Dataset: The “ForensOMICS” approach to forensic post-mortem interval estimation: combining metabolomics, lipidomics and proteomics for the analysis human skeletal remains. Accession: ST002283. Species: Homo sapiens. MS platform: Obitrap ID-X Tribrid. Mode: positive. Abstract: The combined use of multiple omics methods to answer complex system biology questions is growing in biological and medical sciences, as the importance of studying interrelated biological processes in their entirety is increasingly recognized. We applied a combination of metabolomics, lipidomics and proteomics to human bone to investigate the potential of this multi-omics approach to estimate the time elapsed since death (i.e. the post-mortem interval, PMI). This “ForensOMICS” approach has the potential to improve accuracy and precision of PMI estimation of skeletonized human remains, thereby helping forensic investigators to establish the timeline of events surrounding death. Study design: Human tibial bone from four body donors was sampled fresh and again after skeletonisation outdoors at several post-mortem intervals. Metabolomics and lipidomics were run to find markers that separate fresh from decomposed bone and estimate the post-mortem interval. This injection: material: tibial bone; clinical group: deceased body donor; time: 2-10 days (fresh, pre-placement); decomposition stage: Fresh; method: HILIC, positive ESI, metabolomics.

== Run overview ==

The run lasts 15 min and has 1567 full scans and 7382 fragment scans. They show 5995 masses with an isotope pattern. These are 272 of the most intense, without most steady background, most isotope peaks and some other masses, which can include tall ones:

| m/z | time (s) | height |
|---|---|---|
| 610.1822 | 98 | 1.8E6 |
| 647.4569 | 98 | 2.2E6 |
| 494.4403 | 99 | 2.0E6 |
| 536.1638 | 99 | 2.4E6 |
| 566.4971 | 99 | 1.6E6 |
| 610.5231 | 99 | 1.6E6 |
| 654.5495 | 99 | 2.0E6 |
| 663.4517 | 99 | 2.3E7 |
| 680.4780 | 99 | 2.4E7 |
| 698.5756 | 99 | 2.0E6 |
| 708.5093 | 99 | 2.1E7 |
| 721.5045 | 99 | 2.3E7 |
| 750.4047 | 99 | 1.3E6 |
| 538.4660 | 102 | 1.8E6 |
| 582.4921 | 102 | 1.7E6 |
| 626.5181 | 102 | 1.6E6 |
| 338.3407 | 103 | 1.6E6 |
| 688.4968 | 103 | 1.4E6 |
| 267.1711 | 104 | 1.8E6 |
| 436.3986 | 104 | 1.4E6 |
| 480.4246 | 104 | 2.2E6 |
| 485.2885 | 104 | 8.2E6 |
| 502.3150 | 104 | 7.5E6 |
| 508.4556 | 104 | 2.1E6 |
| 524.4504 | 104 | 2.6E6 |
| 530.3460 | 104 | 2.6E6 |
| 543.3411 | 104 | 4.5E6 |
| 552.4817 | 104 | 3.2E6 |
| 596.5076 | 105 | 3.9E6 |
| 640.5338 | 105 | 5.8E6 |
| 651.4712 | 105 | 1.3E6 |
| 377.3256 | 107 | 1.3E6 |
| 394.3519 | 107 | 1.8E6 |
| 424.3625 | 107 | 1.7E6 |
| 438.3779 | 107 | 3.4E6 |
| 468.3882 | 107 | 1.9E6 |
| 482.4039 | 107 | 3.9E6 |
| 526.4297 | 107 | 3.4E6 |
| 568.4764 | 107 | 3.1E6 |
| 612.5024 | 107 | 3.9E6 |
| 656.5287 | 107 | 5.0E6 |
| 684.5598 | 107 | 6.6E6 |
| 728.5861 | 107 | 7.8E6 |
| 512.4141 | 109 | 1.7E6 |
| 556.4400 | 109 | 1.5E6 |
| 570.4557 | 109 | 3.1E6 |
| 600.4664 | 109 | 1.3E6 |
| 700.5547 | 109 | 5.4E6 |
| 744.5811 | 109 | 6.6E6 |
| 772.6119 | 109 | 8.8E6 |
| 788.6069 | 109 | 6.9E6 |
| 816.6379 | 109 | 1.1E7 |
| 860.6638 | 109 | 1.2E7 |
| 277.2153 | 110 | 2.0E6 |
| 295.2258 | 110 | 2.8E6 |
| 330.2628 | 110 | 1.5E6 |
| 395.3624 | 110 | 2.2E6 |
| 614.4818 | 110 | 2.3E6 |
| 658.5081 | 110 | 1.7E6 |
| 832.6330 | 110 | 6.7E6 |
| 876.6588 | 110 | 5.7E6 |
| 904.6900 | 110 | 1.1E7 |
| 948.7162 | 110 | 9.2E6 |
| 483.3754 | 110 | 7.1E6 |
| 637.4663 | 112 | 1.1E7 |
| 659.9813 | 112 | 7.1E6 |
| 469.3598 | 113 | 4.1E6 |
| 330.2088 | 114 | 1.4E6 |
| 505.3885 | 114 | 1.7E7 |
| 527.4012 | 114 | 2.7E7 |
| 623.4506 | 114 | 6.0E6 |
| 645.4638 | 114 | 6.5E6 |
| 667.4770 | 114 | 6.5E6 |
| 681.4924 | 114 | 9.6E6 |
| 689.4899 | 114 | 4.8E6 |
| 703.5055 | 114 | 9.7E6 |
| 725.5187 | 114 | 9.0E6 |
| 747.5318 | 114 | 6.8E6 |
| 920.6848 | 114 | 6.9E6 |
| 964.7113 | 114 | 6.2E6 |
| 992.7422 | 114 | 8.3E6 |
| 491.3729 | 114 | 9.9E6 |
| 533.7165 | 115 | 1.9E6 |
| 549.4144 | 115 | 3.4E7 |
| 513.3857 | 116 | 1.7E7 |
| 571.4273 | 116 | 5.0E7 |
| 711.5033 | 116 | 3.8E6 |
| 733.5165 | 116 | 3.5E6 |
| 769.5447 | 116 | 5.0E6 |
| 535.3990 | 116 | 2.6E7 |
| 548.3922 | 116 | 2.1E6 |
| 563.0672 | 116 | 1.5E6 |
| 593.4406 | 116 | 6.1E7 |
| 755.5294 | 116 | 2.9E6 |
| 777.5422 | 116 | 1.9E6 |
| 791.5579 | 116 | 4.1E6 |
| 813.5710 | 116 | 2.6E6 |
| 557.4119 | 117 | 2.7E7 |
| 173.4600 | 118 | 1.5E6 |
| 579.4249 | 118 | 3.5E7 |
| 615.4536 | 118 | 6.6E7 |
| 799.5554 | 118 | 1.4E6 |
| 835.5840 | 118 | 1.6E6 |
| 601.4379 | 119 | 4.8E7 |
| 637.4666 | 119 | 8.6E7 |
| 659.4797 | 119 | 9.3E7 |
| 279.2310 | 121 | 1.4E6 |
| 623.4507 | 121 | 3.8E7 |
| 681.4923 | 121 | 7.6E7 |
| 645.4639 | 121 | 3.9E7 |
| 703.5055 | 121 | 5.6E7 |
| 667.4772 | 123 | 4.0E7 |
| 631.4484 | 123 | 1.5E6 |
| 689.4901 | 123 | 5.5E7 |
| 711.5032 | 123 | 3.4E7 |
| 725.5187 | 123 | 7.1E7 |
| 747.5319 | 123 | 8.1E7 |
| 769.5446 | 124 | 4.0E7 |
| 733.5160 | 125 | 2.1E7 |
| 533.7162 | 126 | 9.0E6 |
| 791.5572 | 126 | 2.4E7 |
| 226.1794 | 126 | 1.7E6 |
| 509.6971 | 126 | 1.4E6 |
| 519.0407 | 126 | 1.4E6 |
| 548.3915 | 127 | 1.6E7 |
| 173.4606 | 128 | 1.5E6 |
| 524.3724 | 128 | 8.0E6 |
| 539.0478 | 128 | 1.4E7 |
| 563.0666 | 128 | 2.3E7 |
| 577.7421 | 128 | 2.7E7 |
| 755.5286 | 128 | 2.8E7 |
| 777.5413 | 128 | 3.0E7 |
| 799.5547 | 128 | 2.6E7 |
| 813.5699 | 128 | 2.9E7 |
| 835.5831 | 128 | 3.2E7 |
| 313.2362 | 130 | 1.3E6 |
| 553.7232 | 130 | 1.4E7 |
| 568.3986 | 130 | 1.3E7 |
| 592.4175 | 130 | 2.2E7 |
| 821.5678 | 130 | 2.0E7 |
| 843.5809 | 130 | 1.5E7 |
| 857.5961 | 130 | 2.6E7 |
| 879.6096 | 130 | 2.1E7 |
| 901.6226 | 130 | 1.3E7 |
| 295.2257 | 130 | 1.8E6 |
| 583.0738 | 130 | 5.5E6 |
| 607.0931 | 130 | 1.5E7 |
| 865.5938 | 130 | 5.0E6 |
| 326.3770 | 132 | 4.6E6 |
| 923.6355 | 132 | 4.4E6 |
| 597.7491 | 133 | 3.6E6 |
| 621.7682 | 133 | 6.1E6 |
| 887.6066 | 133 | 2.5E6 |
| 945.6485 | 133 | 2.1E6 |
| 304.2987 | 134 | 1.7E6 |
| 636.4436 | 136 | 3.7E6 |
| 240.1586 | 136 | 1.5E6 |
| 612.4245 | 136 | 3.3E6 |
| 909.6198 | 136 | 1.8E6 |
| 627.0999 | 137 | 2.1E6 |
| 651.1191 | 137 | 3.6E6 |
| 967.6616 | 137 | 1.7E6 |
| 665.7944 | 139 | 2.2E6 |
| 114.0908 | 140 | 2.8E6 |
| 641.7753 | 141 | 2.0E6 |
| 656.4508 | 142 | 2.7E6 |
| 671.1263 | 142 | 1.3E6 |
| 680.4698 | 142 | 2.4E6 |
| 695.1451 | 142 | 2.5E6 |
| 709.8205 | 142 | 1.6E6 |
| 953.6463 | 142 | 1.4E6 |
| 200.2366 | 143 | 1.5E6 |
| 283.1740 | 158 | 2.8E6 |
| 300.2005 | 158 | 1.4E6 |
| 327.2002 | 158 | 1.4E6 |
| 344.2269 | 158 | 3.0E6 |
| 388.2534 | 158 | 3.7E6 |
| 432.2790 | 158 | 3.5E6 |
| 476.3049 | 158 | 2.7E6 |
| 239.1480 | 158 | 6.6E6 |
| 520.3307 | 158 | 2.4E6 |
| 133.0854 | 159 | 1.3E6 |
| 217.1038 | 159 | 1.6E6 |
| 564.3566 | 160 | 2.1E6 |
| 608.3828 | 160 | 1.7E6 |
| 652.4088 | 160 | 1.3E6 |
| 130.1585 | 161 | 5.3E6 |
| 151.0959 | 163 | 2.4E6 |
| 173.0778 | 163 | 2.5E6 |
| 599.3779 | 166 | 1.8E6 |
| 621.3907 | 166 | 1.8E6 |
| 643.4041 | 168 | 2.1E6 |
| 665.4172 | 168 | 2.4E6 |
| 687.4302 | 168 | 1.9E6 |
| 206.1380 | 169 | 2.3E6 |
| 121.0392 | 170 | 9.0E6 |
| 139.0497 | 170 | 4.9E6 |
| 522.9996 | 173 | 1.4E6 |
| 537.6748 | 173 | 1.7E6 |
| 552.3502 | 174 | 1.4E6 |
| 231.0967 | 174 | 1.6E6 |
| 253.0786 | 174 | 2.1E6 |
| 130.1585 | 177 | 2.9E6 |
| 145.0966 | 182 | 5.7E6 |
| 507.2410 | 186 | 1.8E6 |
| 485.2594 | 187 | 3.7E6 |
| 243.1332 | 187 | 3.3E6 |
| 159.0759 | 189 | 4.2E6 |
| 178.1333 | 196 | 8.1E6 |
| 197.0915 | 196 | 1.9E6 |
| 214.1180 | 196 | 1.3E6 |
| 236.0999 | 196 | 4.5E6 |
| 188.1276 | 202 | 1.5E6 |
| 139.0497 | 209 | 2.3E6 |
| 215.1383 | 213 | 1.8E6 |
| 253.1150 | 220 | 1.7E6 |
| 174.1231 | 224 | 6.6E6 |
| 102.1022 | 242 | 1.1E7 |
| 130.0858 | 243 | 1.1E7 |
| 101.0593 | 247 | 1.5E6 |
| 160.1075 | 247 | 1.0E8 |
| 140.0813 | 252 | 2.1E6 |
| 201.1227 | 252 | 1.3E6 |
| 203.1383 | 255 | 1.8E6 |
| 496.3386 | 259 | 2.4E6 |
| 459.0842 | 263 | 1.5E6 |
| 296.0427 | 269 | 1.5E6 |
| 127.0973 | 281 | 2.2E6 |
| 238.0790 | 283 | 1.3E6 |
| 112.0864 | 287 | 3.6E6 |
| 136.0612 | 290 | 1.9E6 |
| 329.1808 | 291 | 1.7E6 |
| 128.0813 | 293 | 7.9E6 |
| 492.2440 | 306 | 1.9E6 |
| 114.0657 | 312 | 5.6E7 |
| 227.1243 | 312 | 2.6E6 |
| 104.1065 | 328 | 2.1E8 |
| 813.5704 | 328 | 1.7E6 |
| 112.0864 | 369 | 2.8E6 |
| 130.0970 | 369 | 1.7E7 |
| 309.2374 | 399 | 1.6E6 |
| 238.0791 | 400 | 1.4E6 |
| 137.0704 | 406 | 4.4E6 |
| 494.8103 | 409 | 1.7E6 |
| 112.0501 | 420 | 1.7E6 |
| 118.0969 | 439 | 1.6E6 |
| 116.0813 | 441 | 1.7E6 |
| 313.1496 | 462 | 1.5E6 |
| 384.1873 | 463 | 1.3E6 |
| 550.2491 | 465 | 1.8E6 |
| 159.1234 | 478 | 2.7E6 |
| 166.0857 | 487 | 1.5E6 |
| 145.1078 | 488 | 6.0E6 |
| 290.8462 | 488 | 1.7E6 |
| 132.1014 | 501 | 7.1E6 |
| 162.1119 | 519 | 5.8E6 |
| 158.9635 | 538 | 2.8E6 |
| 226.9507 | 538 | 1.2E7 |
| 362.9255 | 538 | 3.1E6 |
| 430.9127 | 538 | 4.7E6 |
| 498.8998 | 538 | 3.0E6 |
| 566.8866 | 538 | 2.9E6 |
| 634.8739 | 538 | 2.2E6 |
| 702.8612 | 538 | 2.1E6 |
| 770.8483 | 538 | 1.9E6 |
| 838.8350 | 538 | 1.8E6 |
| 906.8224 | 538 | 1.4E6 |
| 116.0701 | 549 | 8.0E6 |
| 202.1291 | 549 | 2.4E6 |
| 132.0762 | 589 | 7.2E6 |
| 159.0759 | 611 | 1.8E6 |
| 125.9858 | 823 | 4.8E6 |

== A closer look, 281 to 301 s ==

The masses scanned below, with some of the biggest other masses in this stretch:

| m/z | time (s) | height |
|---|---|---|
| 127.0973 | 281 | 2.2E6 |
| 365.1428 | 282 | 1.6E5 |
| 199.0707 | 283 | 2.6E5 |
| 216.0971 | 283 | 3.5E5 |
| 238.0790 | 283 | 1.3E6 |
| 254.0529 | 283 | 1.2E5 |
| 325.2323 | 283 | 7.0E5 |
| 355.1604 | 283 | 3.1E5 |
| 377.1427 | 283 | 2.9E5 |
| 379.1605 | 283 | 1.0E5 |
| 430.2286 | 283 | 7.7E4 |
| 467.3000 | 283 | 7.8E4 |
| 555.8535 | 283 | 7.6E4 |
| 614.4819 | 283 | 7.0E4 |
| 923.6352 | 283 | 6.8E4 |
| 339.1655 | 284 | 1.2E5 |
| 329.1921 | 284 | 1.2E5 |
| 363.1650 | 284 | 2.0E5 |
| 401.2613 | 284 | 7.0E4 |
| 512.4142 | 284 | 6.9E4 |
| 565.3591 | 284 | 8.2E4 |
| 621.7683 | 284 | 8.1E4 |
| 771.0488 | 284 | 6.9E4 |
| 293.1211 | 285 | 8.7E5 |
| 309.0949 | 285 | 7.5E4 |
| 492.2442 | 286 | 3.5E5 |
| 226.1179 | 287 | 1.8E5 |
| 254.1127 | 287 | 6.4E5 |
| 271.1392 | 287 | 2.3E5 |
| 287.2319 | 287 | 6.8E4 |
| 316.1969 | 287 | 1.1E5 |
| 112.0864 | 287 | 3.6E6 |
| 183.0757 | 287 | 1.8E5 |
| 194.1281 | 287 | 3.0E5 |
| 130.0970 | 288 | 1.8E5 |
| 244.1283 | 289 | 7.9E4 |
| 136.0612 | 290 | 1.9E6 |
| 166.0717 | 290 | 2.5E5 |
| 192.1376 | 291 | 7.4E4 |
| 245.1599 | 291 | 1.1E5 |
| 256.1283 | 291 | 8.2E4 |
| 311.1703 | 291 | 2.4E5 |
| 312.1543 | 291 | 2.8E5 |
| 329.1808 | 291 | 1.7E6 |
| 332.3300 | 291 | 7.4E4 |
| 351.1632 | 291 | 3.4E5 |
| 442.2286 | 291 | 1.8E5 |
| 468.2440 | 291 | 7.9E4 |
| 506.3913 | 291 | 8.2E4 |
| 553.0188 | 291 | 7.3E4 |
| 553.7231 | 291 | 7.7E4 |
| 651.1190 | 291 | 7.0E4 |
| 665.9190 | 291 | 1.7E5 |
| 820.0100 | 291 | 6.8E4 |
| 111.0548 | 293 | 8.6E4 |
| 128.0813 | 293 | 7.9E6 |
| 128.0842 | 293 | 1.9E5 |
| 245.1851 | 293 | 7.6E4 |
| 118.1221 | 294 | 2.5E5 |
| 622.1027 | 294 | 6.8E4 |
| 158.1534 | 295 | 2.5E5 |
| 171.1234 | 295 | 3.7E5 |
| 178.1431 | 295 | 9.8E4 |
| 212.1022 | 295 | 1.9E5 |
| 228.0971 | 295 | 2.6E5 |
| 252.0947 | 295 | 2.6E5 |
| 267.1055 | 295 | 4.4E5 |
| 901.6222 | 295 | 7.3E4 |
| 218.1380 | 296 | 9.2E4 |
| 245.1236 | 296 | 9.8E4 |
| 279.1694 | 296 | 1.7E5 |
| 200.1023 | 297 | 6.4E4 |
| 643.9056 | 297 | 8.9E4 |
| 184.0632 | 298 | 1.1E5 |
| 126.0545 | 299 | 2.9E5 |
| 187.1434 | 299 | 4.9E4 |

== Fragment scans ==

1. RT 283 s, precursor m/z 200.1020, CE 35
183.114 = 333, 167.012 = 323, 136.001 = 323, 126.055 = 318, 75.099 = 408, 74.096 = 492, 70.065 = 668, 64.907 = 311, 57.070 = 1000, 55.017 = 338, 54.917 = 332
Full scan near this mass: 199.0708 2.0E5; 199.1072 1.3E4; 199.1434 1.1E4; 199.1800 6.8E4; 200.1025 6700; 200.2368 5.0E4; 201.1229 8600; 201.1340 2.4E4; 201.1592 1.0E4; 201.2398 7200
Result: Best ion formula, uncertain: C8H14N3O3+. (p = 0.66) The spectrum may be mixed.
Fragment ions:
  m/z 126.055 C6H8NO2+ (C2H6N2O lost)
  m/z 74.096 C4H12N+
  m/z 70.065 C4H8N+
  m/z 57.070 C4H9+
  m/z 55.017 C3H3O+

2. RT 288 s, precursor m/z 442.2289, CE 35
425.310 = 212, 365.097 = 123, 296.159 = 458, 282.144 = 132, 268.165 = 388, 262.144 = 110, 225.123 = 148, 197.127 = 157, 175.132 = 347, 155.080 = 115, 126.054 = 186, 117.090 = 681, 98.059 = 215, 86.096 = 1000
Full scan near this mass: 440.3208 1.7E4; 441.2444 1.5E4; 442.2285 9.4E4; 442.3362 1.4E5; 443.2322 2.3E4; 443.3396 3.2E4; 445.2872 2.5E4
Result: Unknown. The spectrum may be mixed.

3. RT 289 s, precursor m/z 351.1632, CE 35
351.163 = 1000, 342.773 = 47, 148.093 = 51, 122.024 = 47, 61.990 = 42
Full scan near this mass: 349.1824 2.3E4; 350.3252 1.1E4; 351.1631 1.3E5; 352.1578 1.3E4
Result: Ion formula C14H24N4NaO5+; adduct and structure open. This ion alone may not settle the call.

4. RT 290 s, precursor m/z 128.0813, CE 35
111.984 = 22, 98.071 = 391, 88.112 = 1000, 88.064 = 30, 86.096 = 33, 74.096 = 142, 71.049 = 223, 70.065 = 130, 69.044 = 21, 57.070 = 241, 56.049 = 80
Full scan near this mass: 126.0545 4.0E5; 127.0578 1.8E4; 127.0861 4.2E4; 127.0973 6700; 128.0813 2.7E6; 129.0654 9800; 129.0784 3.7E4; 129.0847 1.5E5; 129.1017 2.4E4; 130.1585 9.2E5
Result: Best ion formula, uncertain: C5H10N3O+. Much of the strong signal is not assigned to this ion.

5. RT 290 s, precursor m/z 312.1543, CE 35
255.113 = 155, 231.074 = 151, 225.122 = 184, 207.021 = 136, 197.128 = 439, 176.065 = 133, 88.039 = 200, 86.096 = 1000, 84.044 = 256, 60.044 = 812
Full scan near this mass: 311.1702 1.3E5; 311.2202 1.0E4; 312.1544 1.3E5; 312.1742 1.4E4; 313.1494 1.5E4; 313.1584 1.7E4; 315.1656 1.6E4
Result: Ion formula C14H22N3O5+; adduct and structure open. (p = 1.00).
Fragment ions:
  m/z 225.122 C11H17N2O3+ (C3H5NO2 lost)
  m/z 197.128 C10H17N2O2+
  m/z 176.065 C5H10N3O4+
  m/z 88.039 C3H6NO2+
  m/z 86.096 C5H12N+
  m/z 84.044 C4H6NO+
  m/z 60.044 C2H6NO+

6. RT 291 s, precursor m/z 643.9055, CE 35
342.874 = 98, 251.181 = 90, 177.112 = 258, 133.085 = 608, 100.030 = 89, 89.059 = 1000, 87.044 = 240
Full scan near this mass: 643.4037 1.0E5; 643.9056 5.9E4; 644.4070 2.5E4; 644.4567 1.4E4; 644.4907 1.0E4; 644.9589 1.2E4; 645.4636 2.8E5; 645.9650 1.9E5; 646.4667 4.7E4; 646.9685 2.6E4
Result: Unknown. The spectrum may be mixed.

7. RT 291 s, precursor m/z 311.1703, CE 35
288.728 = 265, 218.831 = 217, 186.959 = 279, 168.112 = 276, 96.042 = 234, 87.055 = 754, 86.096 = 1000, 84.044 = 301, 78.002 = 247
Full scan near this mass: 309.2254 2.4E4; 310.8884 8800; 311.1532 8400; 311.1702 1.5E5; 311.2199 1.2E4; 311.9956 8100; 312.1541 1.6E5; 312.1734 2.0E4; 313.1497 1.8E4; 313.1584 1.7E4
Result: Ion formula C14H23N4O4+; adduct and structure open. (p = 0.99).
Fragment ions:
  m/z 168.112 C8H14N3O+
  m/z 87.055 C3H7N2O+
  m/z 86.096 C5H12N+
  m/z 84.044 C4H6NO+

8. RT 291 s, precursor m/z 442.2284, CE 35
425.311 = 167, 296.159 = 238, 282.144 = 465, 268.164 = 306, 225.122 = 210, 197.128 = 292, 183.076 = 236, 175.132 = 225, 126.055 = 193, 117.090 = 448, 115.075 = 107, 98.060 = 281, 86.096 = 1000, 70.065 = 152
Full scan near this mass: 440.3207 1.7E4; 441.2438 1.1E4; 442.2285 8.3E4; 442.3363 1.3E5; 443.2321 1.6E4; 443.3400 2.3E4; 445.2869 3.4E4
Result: No annotation. The spectrum may be mixed.

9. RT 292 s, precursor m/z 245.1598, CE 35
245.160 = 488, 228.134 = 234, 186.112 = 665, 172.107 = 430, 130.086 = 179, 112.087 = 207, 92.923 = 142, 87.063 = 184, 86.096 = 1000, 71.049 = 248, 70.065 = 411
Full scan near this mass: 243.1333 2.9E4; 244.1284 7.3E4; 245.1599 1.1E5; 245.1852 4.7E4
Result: Ion C10H21N4O3+, likely [M+H]+ of C10H20N4O3; structure open. (p = 0.86). Class: Carboxylic acids and derivatives.
Chance of each structure for C10H20N4O3 [M+H]+:
  0.05 CCC(=O)NC(CCCN=C(N)N)C(=O)OC
  0.05 C4:0 N-Acyl Arginine, CCCC(=O)NC(CCCNC(=N)N)C(=O)O (in silico)
  0.90 not listed
Fragment ions:
  m/z 245.160 C10H21N4O3+ (precursor)
  m/z 228.134 C10H18N3O3+ (NH3 lost)
  m/z 186.112 C9H16NO3+ (CH5N3 lost)
  m/z 172.107 C7H14N3O2+ (C3H7NO lost)
  m/z 130.086 C6H12NO2+
  m/z 112.087 C5H10N3+
  m/z 86.096 C5H12N+
  m/z 71.049 C4H7O+
  m/z 70.065 C4H8N+

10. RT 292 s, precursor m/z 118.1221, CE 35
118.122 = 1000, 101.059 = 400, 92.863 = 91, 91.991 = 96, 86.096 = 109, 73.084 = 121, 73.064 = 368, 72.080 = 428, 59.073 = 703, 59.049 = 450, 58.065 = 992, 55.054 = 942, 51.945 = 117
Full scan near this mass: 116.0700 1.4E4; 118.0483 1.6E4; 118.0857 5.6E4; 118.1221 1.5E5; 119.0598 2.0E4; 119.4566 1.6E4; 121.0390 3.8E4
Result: Ion formula C6H16NO+; adduct and structure open. (p = 1.00).
Fragment ions:
  m/z 118.122 C6H16NO+ (precursor)
  m/z 86.096 C5H12N+ (CH4O lost)
  m/z 73.064 C4H9O+ (C2H7N lost)
  m/z 72.080 C4H10N+ (C2H6O lost)
  m/z 59.049 C3H7O+ (C3H9N lost)
  m/z 58.065 C3H8N+ (C3H8O lost)
  m/z 55.054 C4H7+

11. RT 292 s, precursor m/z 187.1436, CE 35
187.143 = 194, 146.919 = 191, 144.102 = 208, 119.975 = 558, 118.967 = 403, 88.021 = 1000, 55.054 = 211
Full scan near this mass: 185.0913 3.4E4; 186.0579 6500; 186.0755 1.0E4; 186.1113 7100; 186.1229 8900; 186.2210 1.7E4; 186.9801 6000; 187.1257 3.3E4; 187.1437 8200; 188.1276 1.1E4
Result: Best ion formula, uncertain: C9H19N2O2+. A better scan would help confirm this. Much of the strong signal is not assigned to this ion. The spectrum may be mixed.

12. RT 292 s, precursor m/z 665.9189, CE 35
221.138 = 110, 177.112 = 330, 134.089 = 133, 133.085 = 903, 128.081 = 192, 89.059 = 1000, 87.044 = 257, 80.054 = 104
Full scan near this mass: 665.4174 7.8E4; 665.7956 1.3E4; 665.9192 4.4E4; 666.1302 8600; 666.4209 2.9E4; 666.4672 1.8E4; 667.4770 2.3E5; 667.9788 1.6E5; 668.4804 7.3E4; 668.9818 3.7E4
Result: Not annotated. The spectrum may be mixed.

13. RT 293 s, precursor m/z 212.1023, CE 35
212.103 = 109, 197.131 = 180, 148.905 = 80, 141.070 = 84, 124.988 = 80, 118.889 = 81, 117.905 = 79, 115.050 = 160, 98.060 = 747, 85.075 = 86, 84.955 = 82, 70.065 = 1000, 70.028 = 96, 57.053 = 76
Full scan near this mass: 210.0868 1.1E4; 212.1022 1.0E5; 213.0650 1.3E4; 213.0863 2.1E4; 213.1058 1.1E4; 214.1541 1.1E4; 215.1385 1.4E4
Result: Ion formula C9H14N3O3+; adduct and structure open. (p = 1.00).
Fragment ions:
  m/z 212.103 C9H14N3O3+ (precursor)
  m/z 115.050 C4H7N2O2+ (C5H7NO lost)
  m/z 98.060 C5H8NO+
  m/z 85.075 C4H9N2+
  m/z 70.065 C4H8N+
  m/z 70.028 C3H4NO+

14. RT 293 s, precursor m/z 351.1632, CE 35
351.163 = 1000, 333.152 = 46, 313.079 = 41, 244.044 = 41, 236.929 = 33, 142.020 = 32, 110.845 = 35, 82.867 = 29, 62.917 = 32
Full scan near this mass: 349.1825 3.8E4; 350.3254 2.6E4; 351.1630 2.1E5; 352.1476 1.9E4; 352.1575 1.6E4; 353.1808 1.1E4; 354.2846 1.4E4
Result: Ion formula C14H24N4NaO5+; adduct and structure open. This ion alone may not settle the call.

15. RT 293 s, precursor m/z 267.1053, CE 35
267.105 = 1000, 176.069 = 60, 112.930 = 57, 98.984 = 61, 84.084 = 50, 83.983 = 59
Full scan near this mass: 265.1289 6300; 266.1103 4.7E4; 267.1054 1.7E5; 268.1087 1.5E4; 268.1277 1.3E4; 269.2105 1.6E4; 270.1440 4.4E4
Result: Ion formula C9H16N4NaO4+; adduct and structure open. This ion alone may not settle the call.

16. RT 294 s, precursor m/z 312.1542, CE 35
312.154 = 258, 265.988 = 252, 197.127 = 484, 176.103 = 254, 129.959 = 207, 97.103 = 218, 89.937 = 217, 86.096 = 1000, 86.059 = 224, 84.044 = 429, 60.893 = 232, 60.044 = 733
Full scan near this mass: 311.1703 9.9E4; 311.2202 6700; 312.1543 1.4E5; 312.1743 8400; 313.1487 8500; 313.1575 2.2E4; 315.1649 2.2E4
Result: Ion formula C14H22N3O5+; adduct and structure open. (p = 1.00).
Fragment ions:
  m/z 312.154 C14H22N3O5+ (precursor)
  m/z 197.127 C10H17N2O2+
  m/z 86.096 C5H12N+
  m/z 86.059 C4H8NO+
  m/z 84.044 C4H6NO+
  m/z 60.044 C2H6NO+

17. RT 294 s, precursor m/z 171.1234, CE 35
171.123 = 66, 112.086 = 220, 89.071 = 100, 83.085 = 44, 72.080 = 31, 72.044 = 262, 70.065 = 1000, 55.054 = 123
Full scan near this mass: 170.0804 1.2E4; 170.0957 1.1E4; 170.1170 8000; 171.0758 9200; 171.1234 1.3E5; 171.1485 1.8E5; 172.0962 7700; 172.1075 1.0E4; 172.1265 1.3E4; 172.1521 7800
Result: Ion C7H15N4O+, likely [M+H]+ of C7H14N4O; structure open. (p = 0.76) The spectrum may be mixed.
Chance of each structure for C7H14N4O [M+H]+:
  0.14 CC(=O)NC1CCCN1C(=N)N (in silico)
  0.06 CC(=O)NCCC1CN=C(N)N1
  0.03 CNC(=O)C1CCCN1C(=N)N (in silico)
  0.03 N=C(N)N1CCCC1CC(N)=O (in silico)
  0.74 not listed
Fragment ions:
  m/z 171.123 C7H15N4O+ (precursor)
  m/z 112.086 C5H10N3+ (C2H5NO lost)
  m/z 89.071 C3H9N2O+ (C4H6N2 lost)
  m/z 72.044 C3H6NO+ (C4H9N3 lost)
  m/z 70.065 C4H8N+
  m/z 55.054 C4H7+

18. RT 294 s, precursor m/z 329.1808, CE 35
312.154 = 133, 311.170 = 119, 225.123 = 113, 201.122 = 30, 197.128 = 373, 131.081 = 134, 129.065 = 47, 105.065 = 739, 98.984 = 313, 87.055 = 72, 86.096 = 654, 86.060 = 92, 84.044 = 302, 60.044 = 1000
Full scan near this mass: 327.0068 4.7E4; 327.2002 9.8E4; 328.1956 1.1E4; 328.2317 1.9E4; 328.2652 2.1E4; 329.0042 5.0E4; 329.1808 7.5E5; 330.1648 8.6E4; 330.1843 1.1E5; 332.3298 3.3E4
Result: Ion C14H25N4O5+, likely [M+H]+ of C14H24N4O5; structure open. (p = 0.96).
Chance of each structure for C14H24N4O5 [M+H]+:
  0.15 CC(C)CC(NC(=O)C1CCC(=O)N1)C(=O)NC(CO)C(N)=O (in silico)
  0.85 not listed
Fragment ions:
  m/z 312.154 C14H22N3O5+ (NH3 lost)
  m/z 311.170 C14H23N4O4+ (H2O lost)
  m/z 225.123 C11H17N2O3+
  m/z 197.128 C10H17N2O2+
  m/z 131.081 C5H11N2O2+
  m/z 129.065 C5H9N2O2+
  m/z 105.065 C3H9N2O2+
  m/z 87.055 C3H7N2O+
  m/z 86.096 C5H12N+
  m/z 86.060 C4H8NO+
  m/z 84.044 C4H6NO+
  m/z 60.044 C2H6NO+

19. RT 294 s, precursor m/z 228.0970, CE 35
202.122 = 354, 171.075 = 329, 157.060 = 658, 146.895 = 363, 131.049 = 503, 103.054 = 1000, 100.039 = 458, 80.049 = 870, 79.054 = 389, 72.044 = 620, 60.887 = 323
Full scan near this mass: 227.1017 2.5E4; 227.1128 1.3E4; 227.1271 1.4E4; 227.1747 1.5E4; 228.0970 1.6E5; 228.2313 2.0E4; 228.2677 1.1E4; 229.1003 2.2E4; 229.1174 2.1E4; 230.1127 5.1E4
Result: Best ion formula, uncertain: C9H14N3O4+. (p = 0.51).
Fragment ions:
  m/z 171.075 C7H11N2O3+ (C2H3NO lost)
  m/z 157.060 C6H9N2O3+ (C3H5NO lost)
  m/z 103.054 C8H7+
  m/z 100.039 C4H6NO2+
  m/z 80.049 C5H6N+
  m/z 79.054 C6H7+
  m/z 72.044 C3H6NO+

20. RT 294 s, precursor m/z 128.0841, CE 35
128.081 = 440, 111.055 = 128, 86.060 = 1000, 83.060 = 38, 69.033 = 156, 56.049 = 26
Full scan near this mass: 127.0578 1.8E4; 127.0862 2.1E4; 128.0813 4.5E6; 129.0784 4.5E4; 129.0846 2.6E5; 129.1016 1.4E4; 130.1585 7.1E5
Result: Ion C5H10N3O+, likely [M+H]+ of C5H9N3O; structure open. (p = 0.90).
Chance of each structure for C5H11N3O2 [M+H-H2O]+:
  0.11 4-guanidinobutanoic acid, NC(N)=NCCCC(=O)O
  0.89 not listed
Fragment ions:
  m/z 128.081 C5H10N3O+ (precursor)
  m/z 111.055 C5H7N2O+ (NH3 lost)
  m/z 86.060 C4H8NO+ (CH2N2 lost)
  m/z 69.033 C4H5O+ (CH5N3 lost)

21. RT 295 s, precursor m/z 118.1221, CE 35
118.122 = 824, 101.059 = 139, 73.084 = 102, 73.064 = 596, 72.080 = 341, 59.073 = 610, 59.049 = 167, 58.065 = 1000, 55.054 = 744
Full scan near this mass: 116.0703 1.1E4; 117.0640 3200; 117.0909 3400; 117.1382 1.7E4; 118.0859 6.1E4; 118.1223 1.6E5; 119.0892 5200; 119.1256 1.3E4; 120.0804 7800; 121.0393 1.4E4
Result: Ion formula C6H16NO+; adduct and structure open. (p = 1.00).
Fragment ions:
  m/z 118.122 C6H16NO+ (precursor)
  m/z 73.064 C4H9O+ (C2H7N lost)
  m/z 72.080 C4H10N+ (C2H6O lost)
  m/z 59.049 C3H7O+ (C3H9N lost)
  m/z 58.065 C3H8N+ (C3H8O lost)
  m/z 55.054 C4H7+

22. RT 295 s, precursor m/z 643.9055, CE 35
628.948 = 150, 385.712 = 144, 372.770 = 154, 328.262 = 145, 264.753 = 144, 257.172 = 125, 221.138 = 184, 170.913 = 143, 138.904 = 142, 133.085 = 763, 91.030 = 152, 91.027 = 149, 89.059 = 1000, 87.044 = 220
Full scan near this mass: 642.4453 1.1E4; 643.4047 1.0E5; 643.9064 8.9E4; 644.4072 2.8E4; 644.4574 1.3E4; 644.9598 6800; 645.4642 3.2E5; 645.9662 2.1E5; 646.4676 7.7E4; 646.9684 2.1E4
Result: No confident match or formula. The spectrum may be mixed.

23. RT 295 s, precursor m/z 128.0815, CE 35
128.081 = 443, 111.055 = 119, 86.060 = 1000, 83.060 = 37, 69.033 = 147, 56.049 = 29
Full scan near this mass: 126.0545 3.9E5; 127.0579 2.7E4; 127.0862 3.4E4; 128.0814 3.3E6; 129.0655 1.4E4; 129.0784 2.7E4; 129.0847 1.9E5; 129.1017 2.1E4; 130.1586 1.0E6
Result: Ion formula C5H10N3O+; adduct and structure open. (p = 1.00).
Fragment ions:
  m/z 128.081 C5H10N3O+ (precursor)
  m/z 111.055 C5H7N2O+ (NH3 lost)
  m/z 86.060 C4H8NO+ (CH2N2 lost)
  m/z 69.033 C4H5O+ (CH5N3 lost)

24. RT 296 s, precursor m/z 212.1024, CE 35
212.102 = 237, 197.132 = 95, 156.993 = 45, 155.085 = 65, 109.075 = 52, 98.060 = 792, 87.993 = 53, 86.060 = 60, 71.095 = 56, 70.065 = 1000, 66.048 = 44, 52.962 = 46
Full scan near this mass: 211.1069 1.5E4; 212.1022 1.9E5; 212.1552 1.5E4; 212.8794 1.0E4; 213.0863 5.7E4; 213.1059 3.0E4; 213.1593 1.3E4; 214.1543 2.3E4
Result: Ion formula C9H14N3O3+; adduct and structure open. (p = 1.00).
Fragment ions:
  m/z 212.102 C9H14N3O3+ (precursor)
  m/z 109.075 C6H9N2+
  m/z 98.060 C5H8NO+
  m/z 86.060 C4H8NO+
  m/z 70.065 C4H8N+

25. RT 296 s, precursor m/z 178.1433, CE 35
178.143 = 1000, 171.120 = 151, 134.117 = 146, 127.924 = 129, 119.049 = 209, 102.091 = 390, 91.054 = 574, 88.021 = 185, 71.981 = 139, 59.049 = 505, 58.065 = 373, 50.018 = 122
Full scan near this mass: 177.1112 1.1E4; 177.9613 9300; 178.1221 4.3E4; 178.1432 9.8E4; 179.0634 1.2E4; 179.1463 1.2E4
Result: Best ion formula, uncertain: C8H20NO3+. (p = 0.53).
Fragment ions:
  m/z 178.143 C8H20NO3+ (precursor)
  m/z 134.117 C6H16NO2+ (C2H4O lost)
  m/z 102.091 C5H12NO+ (C3H8O2 lost)
  m/z 91.054 C7H7+
  m/z 59.049 C3H7O+
  m/z 58.065 C3H8N+

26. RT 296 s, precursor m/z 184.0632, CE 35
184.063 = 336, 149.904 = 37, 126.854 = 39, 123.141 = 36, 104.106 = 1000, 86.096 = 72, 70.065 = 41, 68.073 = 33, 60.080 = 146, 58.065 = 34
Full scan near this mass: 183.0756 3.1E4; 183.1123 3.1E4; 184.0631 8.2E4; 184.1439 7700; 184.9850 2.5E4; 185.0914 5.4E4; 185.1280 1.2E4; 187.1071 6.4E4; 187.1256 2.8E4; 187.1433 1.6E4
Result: Ion formula C5H14NO4S+; adduct and structure open. (p = 1.00). Class: Organic sulfuric acids and derivatives.
Fragment ions:
  m/z 184.063 C5H14NO4S+ (precursor)
  m/z 104.106 C5H14NO+ (SO3 lost)
  m/z 86.096 C5H12N+ (H2O4S lost)
  m/z 70.065 C4H8N+
  m/z 60.080 C3H10N+

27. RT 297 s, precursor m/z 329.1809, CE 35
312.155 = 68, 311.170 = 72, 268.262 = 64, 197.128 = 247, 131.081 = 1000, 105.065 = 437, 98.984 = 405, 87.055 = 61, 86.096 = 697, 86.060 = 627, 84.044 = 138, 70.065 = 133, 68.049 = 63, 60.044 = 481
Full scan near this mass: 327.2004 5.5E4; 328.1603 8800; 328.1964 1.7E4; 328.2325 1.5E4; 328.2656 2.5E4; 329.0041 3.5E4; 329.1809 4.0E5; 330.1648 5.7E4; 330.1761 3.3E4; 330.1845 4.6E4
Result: Ion C14H25N4O5+, likely [M+H]+ of C14H24N4O5; structure open. (p = 0.86).
Fragment ions:
  m/z 312.155 C14H22N3O5+ (NH3 lost)
  m/z 311.170 C14H23N4O4+ (H2O lost)
  m/z 197.128 C10H17N2O2+
  m/z 131.081 C5H11N2O2+
  m/z 105.065 C3H9N2O2+
  m/z 87.055 C3H7N2O+
  m/z 86.096 C5H12N+
  m/z 86.060 C4H8NO+
  m/z 84.044 C4H6NO+
  m/z 70.065 C4H8N+
  m/z 68.049 C4H6N+
  m/z 60.044 C2H6NO+

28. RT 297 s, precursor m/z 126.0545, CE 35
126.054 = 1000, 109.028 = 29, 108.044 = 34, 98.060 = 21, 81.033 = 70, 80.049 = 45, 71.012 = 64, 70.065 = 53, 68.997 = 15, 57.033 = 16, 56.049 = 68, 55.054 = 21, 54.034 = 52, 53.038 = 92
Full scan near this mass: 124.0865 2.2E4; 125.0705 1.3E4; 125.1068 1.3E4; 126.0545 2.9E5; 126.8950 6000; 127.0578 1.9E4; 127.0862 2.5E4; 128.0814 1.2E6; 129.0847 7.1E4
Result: Ion C6H8NO2+, likely [M+H]+ of C6H7NO2; structure open. (p = 0.99).
Chance of each structure for C6H7NO2 [M+H]+:
  0.06 2-methyl-4H-1,4-oxazepin-5-one, CC1=CNC(=O)C=CO1
  0.04 Cc1occc(=O)c1N (in silico)
  0.03 Cc1c(N)occc1=O (in silico)
  0.87 not listed
Fragment ions:
  m/z 126.054 C6H8NO2+ (precursor)
  m/z 109.028 C6H5O2+ (NH3 lost)
  m/z 108.044 C6H6NO+ (H2O lost)
  m/z 98.060 C5H8NO+ (CO lost)
  m/z 81.033 C5H5O+ (CH3NO lost)
  m/z 80.049 C5H6N+ (CH2O2 lost)
  m/z 71.012 C3H3O2+ (C3H5N lost)
  m/z 70.065 C4H8N+ (C2O2 lost)
  m/z 68.997 C3HO2+ (C3H7N lost)
  m/z 57.033 C3H5O+ (C3H3NO lost)
  m/z 56.049 C3H6N+ (C3H2O2 lost)
  m/z 55.054 C4H7+ (C2HNO2 lost)
  m/z 54.034 C3H4N+ (C3H4O2 lost)
  m/z 53.038 C4H5+ (C2H3NO2 lost)

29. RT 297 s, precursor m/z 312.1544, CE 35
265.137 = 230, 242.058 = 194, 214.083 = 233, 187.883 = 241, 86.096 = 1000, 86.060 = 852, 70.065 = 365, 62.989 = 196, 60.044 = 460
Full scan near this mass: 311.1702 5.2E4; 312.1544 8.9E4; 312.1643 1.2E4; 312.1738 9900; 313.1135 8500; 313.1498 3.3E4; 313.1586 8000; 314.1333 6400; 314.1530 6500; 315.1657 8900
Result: Elutes with scan 18, and together they fit one molecule, C14H24N4O5, as [M+H]+ there and [M+H-NH3]+ here. That would make the ion C14H22N3O5+.
Fragment ions:
  m/z 214.083 C10H14O5+•
  m/z 86.096 C5H12N+
  m/z 86.060 C4H8NO+
  m/z 70.065 C4H8N+
  m/z 60.044 C2H6NO+

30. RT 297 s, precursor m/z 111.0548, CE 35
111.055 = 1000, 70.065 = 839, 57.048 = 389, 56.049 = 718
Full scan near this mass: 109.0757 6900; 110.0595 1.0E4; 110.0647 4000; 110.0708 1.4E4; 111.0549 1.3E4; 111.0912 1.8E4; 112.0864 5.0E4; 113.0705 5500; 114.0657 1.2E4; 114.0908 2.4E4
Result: Best ion formula, uncertain: C5H7N2O+. The spectrum may be mixed.

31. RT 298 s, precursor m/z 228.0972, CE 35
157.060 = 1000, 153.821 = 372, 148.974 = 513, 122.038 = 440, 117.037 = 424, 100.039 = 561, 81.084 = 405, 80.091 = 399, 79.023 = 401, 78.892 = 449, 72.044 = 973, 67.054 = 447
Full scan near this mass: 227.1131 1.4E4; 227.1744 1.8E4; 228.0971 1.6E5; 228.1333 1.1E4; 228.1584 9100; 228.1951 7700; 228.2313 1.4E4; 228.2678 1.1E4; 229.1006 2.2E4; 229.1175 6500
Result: Best ion formula, uncertain: C9H14N3O4+.

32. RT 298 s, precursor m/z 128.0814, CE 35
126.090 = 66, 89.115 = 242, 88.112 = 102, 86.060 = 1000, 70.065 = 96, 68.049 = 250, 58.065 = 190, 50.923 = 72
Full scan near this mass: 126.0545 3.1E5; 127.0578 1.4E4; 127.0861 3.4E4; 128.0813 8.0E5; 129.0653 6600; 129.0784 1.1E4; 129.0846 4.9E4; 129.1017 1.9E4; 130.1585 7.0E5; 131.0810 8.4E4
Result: Ion formula C5H10N3O+; adduct and structure open. (p = 0.99).
Fragment ions:
  m/z 86.060 C4H8NO+ (CH2N2 lost)
  m/z 70.065 C4H8N+ (CH2N2O lost)
  m/z 68.049 C4H6N+ (CH4N2O lost)
  m/z 58.065 C3H8N+ (C2H2N2O lost)

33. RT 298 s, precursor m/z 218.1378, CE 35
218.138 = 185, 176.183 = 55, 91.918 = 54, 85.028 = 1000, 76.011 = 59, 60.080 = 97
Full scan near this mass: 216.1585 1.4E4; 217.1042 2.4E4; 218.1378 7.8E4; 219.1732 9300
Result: Ion formula C10H20NO4+; adduct and structure open. (p = 1.00).
Fragment ions:
  m/z 218.138 C10H20NO4+ (precursor)
  m/z 85.028 C4H5O2+
  m/z 60.080 C3H10N+

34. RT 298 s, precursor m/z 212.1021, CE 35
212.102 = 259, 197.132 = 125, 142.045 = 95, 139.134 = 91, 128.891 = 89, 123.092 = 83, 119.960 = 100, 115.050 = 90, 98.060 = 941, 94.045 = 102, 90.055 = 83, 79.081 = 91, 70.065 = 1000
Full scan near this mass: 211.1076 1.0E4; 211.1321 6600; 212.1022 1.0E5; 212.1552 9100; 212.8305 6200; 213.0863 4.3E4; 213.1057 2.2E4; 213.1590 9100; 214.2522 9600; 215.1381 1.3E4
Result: Ion formula C9H14N3O3+; adduct and structure open. (p = 1.00).
Fragment ions:
  m/z 212.102 C9H14N3O3+ (precursor)
  m/z 123.092 C7H11N2+ (C2H3NO3 lost)
  m/z 115.050 C4H7N2O2+ (C5H7NO lost)
  m/z 98.060 C5H8NO+
  m/z 90.055 C3H8NO2+
  m/z 70.065 C4H8N+

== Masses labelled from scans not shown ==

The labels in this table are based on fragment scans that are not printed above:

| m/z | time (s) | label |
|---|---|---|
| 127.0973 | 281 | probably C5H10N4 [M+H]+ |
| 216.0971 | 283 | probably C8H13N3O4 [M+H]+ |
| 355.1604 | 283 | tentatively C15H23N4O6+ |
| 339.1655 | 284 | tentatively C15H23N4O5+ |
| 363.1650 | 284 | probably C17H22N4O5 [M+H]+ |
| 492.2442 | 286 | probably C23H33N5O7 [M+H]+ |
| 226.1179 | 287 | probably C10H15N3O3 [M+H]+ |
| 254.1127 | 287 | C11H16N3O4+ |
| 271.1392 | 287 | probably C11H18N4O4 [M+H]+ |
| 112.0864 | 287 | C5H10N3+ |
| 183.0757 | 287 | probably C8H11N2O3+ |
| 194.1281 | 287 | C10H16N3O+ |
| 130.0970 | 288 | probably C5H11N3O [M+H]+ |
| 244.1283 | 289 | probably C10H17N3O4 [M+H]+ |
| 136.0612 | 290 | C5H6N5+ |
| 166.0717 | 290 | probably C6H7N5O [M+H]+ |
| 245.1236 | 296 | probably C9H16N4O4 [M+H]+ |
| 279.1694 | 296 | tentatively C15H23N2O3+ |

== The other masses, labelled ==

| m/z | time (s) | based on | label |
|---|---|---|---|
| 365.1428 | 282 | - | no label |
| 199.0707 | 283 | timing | probably [M+H-NH3]+ of the molecule that gives 216.0971 (C8H13N3O4) |
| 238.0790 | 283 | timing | probably [M+Na]+ of the molecule that gives 216.0971 (C8H13N3O4) |
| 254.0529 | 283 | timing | probably [M+K]+ of the molecule that gives 216.0971 (C8H13N3O4) |
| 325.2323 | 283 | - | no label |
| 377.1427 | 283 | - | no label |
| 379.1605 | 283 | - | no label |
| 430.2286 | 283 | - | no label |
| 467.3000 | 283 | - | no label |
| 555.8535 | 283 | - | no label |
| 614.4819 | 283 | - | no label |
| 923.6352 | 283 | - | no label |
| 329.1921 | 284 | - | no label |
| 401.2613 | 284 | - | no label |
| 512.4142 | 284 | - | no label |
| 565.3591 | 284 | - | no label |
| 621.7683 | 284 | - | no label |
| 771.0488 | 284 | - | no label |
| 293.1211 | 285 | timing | probably [M+Na]+ of the molecule that gives 271.1392 (C11H18N4O4) |
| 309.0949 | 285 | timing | probably [M+K]+ of the molecule that gives 271.1392 (C11H18N4O4) |
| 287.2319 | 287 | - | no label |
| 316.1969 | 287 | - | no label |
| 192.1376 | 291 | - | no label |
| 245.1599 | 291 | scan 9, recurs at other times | probably C10H20N4O3 [M+H]+ (perhaps background, or a peak's tail) |
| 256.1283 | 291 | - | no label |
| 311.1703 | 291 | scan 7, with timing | C14H23N4O4+, probably an in-source fragment of the molecule that gives 329.1808 (C14H24N4O5) |
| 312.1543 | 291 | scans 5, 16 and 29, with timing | probably [M+H-NH3]+ of the molecule that gives 329.1808 (C14H24N4O5) |
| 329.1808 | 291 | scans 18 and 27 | probably C14H24N4O5 [M+H]+ |
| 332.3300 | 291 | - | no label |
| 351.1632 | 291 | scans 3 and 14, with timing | probably [M+Na]+ of the molecule that gives 329.1808 (C14H24N4O5) |
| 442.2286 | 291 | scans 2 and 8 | no label |
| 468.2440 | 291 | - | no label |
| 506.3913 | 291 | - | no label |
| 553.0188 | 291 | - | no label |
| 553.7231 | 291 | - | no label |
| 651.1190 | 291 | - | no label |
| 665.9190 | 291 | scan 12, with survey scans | probably an isotope peak of 665.4171 |
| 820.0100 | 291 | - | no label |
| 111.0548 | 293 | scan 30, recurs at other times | tentatively C5H7N2O+ (the spectrum may be mixed) (perhaps background, or a peak's tail) |
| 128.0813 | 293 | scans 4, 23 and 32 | tentatively C5H10N3O+ (the spectrum may be mixed) |
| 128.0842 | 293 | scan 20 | probably C5H9N3O [M+H]+ |
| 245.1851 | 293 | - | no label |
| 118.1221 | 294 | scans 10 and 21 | C6H16NO+ |
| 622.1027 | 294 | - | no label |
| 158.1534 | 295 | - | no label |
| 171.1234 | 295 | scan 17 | probably C7H14N4O [M+H]+ (the spectrum may be mixed) |
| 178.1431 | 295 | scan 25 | tentatively C8H20NO3+ |
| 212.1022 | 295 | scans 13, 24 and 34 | C9H14N3O3+ |
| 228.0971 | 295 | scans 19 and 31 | tentatively C9H14N3O4+ |
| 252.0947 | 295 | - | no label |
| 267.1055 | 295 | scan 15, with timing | probably [M+Na]+ of the molecule that gives 245.1236 (C9H16N4O4) |
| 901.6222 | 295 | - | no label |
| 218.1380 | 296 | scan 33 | C10H20NO4+ |
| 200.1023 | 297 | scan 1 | tentatively C8H14N3O3+ (the spectrum may be mixed) |
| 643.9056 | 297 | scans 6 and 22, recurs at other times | no label (perhaps background, or a peak's tail) |
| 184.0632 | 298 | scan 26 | C5H14NO4S+ |
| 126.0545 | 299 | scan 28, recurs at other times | probably C6H7NO2 [M+H]+ (perhaps background, or a peak's tail) |
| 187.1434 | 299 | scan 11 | tentatively C9H19N2O2+ (the spectrum may be mixed) |

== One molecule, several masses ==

- At 283 s, 4 masses probably come from one molecule, C8H13N3O4: 216.0971 [M+H]+, 238.0790 [M+Na]+, 254.0529 [M+K]+ and 199.0707 [M+H-NH3]+.
- At 287 s, 3 masses probably come from one molecule, C11H18N4O4: 271.1392 [M+H]+, 293.1211 [M+Na]+ and 309.0949 [M+K]+.
- At 291 s, 4 masses probably come from one molecule, C14H24N4O5: 329.1808 [M+H]+, 351.1632 [M+Na]+, 312.1543 [M+H-NH3]+ and 311.1703 fragment.
- At 296 s, 2 masses probably come from one molecule, C9H16N4O4: 245.1236 [M+H]+ and 267.1055 [M+Na]+.